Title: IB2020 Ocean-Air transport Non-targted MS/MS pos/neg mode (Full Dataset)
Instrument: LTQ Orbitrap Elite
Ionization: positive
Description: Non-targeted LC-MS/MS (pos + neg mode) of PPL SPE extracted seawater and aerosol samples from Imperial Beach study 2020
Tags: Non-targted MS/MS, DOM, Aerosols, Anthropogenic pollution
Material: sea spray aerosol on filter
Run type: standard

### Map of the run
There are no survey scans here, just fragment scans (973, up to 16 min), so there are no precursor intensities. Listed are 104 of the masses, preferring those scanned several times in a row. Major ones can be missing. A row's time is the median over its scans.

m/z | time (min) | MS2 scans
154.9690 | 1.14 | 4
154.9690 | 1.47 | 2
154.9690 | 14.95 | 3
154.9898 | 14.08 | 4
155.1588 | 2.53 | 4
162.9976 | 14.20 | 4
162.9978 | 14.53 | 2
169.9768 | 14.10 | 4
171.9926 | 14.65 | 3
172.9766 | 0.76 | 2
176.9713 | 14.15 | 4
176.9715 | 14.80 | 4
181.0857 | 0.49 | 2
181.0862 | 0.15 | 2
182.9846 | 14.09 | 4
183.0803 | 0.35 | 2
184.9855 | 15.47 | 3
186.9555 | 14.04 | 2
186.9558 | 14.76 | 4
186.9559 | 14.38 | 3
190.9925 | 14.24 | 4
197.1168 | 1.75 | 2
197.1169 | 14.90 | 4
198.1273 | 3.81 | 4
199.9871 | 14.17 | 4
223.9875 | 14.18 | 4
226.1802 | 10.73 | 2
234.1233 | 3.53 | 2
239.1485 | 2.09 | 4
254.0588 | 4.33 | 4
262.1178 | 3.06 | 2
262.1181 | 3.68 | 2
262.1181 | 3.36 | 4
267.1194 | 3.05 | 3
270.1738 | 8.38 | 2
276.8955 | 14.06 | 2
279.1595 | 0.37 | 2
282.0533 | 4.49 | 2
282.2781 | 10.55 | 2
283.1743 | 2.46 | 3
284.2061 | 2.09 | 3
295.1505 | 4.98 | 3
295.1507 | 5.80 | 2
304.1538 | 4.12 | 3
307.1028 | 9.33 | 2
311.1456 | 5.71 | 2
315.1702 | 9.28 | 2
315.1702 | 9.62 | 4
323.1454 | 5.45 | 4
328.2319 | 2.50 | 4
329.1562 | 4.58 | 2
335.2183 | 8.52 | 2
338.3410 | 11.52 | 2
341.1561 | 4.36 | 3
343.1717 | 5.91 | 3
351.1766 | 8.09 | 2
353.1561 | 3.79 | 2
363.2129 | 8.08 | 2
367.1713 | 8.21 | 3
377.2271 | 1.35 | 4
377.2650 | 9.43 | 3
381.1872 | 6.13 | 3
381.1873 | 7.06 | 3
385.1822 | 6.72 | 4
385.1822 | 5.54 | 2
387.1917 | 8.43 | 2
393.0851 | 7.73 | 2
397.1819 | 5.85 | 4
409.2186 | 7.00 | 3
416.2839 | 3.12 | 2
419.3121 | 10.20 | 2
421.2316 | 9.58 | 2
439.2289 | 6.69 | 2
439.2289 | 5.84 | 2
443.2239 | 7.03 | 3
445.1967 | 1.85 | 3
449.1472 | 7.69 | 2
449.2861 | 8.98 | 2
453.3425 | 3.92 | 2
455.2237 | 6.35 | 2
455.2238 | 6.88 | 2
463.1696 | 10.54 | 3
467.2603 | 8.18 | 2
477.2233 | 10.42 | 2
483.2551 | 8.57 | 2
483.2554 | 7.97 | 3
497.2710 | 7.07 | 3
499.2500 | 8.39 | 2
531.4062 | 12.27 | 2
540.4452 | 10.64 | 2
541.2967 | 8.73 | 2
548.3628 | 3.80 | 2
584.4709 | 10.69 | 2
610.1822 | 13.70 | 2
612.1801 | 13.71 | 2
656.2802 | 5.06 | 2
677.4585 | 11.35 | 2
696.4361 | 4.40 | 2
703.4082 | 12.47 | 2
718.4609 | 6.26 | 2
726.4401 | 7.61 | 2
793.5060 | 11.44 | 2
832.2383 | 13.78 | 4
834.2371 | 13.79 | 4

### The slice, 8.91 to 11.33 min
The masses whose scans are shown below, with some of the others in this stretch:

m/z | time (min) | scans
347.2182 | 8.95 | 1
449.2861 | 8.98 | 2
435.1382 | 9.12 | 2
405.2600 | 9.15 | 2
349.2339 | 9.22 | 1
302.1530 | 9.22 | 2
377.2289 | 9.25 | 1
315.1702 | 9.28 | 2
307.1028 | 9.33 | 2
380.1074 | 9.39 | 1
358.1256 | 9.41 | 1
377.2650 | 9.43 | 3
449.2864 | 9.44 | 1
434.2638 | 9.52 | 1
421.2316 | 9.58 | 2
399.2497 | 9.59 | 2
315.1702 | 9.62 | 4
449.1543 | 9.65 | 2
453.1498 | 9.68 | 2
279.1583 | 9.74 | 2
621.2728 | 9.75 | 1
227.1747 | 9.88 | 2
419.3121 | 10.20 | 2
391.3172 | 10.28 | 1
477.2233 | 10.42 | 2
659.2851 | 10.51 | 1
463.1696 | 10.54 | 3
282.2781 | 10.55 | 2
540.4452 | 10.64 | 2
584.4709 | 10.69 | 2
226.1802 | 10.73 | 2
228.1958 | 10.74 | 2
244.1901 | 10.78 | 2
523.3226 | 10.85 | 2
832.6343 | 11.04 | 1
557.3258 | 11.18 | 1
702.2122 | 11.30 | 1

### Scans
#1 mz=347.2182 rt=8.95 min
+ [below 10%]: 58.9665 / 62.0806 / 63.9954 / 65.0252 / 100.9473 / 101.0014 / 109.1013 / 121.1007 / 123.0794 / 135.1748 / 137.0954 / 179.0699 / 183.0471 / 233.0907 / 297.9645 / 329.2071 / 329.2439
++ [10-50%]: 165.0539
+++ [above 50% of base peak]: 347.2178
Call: Tentative composition C19H32NaO4+. Confidence 0.61.
Peak formulas, by exact mass: m/z 347.2178 C19H32NaO4+ (precursor); m/z 329.2071 C19H30NaO3+ (loss of H2O); m/z 179.0699 C10H11O3+; m/z 165.0539 C9H9O3+; m/z 137.0954 C9H13O+; m/z 123.0794 C8H11O+; m/z 121.1007 C9H13+

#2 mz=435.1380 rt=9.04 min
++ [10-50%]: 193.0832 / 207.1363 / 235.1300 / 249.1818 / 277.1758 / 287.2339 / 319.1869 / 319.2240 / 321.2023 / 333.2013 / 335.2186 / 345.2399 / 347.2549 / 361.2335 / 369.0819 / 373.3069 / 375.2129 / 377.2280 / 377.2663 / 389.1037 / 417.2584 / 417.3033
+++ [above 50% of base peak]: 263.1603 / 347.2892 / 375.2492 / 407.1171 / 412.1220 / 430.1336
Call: Not annotated.

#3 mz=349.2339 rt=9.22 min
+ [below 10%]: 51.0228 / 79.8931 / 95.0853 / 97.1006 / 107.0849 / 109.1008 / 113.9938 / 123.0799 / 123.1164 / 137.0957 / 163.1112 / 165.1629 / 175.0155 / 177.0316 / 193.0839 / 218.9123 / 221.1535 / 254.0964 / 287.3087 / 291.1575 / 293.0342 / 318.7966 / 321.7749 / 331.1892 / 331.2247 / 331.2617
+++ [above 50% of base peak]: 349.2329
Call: Fragments with one fitting formula: 165.1629 C12H21+, 137.0957 C9H13O+, 123.1164 C9H15+, 123.0799 C8H11O+, 109.1008 C8H13+, 107.0849 C8H11+, 97.1006 C7H13+, 95.0853 C7H11+, 51.0228 C4H3+.

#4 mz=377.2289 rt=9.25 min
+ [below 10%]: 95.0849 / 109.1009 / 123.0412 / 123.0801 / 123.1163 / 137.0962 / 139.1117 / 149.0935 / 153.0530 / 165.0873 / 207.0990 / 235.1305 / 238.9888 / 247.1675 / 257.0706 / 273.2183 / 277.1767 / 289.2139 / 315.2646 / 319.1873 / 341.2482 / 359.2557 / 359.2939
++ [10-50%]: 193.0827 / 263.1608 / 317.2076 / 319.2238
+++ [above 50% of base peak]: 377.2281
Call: Ion C20H34NaO5+, likely [M+Na]+ of C20H34O5; structure open. Confidence 0.79.
Peak formulas, by exact mass: m/z 377.2281 C20H34NaO5+ (precursor); m/z 319.2238 C18H32NaO3+ (loss of C2H2O2); m/z 319.1873 C17H28NaO4+ (loss of C3H6O); m/z 317.2076 C18H30NaO3+ (loss of C2H4O2); m/z 289.2139 C19H29O2+; m/z 273.2183 C17H30NaO+; m/z 263.1608 C14H24NaO3+; m/z 247.1675 C16H23O2+; m/z 207.0990 C10H16NaO3+; m/z 193.0827 C9H14NaO3+; m/z 165.0873 C8H14NaO2+; m/z 149.0935 C8H14NaO+; m/z 139.1117 C9H15O+; m/z 137.0962 C9H13O+; m/z 123.0801 C8H11O+; m/z 123.0412 C5H8NaO2+; m/z 109.1009 C8H13+

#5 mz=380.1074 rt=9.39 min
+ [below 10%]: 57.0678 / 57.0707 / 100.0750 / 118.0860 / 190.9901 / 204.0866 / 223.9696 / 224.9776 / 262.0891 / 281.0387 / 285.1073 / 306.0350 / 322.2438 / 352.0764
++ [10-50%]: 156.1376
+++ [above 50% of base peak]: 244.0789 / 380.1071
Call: Fragments with one fitting formula: 156.1376 C9H18NO+, 118.0860 C5H12NO2+.

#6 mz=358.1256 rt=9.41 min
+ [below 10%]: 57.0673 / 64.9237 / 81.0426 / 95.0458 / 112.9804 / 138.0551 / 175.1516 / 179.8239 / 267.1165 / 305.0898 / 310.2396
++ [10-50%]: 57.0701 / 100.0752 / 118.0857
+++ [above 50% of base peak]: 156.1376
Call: Formula candidates: C12H25NO9P+, score 0.55; C17H21NNaO6+, score 0.09. The first would be C12H24NO9P as [M+H]+. Assuming C12H25NO9P+: fragments: 156.1376 C9H18NO+, 118.0857 C5H12NO2+, 100.0752 C5H10NO+, 57.0701 C4H9+.

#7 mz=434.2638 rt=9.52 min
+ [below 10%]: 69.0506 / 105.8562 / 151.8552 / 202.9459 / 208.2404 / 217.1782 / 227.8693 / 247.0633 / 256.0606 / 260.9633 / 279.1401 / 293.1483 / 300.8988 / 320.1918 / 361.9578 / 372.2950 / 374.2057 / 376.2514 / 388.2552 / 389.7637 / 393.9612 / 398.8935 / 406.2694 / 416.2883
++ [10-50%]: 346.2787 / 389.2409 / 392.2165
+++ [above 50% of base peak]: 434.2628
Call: Losses from the precursor: C3H6 to 392.2165, CH3NO to 389.2409.

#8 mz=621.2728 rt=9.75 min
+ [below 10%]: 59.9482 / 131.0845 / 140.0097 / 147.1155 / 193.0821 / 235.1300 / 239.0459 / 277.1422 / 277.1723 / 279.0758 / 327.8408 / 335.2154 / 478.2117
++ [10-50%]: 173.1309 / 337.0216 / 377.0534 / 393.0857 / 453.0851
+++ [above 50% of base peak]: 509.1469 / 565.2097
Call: Losses from the precursor: C4H8 to 565.2097. Fragments with one fitting formula: 131.0845 C10H11+.

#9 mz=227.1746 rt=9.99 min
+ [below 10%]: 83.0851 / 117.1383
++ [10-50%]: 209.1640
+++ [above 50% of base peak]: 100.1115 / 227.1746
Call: [M+H]+ of C12H22N2O2; best candidate, uncertain: 1,8-diazacyclotetradecane-2,7-dione, O=C1CCCCC(=O)NCCCCCCN1. Confidence 0.65.
Chance of each structure for C12H22N2O2 [M+H]+: 1,8-diazacyclotetradecane-2,7-dione, O=C1CCCCC(=O)NCCCCCCN1, p=0.65; other, p=0.35
Peak formulas, by exact mass: m/z 227.1746 C12H23N2O2+ (precursor); m/z 209.1640 C12H21N2O+ (loss of H2O); m/z 100.1115 C6H14N+

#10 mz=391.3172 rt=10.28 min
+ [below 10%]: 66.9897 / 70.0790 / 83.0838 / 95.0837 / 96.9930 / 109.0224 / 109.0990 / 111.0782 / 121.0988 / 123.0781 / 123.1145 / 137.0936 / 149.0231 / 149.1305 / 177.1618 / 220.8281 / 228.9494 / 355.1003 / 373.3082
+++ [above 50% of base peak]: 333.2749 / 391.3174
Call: Tentative composition C23H44NaO3+. Confidence 0.64.
Chance of each structure for C23H44O3 [M+Na]+: CC(C)CCCC(C)CCCC(C)CCCC(C)(O)C1=COC(C)(C)O1, p=0.08; 1-[(4R)-2,2-dimethyl-1,3-dioxolan-4-yl]octadec-2-en-1-ol, CCCCCCCCCCCCCCCC=CC(O)C1COC(C)(C)O1, p=0.06; other, p=0.86
Peak formulas, by exact mass: m/z 391.3174 C23H44NaO3+ (precursor); m/z 333.2749 C20H38NaO2+ (loss of C3H6O)

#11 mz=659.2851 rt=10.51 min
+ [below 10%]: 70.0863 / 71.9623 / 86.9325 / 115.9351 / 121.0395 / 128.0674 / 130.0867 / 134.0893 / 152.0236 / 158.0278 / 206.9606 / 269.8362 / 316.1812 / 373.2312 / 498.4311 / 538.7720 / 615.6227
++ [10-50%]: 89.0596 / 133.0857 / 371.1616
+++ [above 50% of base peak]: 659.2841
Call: Tentative composition C33H50NaO8P2+. This ion alone may not settle the call.

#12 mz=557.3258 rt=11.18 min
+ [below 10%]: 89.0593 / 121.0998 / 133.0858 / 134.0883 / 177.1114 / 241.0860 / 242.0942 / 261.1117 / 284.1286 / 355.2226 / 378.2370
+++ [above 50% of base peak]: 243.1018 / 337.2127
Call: Fragments with one fitting formula: 133.0858 C6H13O3+, 89.0593 C4H9O2+. Formula candidates: C31H50NaO5S+, score 0.15.

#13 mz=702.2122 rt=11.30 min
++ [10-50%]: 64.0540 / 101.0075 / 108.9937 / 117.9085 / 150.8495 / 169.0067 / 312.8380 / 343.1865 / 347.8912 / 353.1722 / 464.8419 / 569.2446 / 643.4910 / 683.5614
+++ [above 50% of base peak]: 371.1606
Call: Reads as siloxane background ion. This scan alone may not settle the call. Confidence 0.93.

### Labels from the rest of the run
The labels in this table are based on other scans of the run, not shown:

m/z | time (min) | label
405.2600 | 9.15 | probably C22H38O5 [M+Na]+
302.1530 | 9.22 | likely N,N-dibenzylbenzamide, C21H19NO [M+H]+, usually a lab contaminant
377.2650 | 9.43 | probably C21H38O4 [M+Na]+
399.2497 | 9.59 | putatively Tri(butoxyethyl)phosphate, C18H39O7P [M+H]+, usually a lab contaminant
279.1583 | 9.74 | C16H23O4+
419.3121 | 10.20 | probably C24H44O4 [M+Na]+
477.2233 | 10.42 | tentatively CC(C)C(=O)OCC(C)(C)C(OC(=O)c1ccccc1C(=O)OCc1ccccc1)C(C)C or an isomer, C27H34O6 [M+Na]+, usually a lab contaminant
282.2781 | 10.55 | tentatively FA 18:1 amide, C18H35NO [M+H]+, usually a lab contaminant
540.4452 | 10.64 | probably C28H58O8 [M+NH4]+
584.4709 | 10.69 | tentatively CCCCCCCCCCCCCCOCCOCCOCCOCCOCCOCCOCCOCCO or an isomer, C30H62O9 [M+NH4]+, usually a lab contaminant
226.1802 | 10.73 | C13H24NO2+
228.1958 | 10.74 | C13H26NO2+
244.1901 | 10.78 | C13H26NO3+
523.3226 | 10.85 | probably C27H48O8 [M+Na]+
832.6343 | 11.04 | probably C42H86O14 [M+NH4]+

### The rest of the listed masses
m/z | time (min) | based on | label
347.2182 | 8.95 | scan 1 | tentatively C19H32NaO4+
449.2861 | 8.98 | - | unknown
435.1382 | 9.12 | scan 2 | unknown
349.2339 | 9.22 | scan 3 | unknown
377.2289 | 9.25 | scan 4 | probably C20H34O5 [M+Na]+
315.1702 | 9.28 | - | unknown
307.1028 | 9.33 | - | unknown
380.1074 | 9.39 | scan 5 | unknown
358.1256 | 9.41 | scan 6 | unknown
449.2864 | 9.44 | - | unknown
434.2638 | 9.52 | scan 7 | unknown
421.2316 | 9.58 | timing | probably [M+Na]+ of the molecule that gives 399.2497 (putatively Tri(butoxyethyl)phosphate), usually a lab contaminant
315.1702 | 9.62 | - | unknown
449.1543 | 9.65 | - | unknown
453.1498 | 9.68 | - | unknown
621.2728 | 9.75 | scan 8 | unknown
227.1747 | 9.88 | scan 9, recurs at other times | tentatively 1,8-diazacyclotetradecane-2,7-dione, C12H22N2O2 [M+H]+, usually a lab contaminant (perhaps background, or a peak's tail)
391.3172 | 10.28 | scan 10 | tentatively C23H44NaO3+
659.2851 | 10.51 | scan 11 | tentatively C33H50NaO8P2+
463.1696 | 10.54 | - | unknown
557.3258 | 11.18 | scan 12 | unknown
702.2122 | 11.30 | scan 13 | probably a siloxane background ion

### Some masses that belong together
- At 9.59 min, 2 masses probably come from one molecule, putatively Tri(butoxyethyl)phosphate (C18H39O7P), usually a lab contaminant: 399.2497 [M+H]+ and 421.2316 [M+Na]+.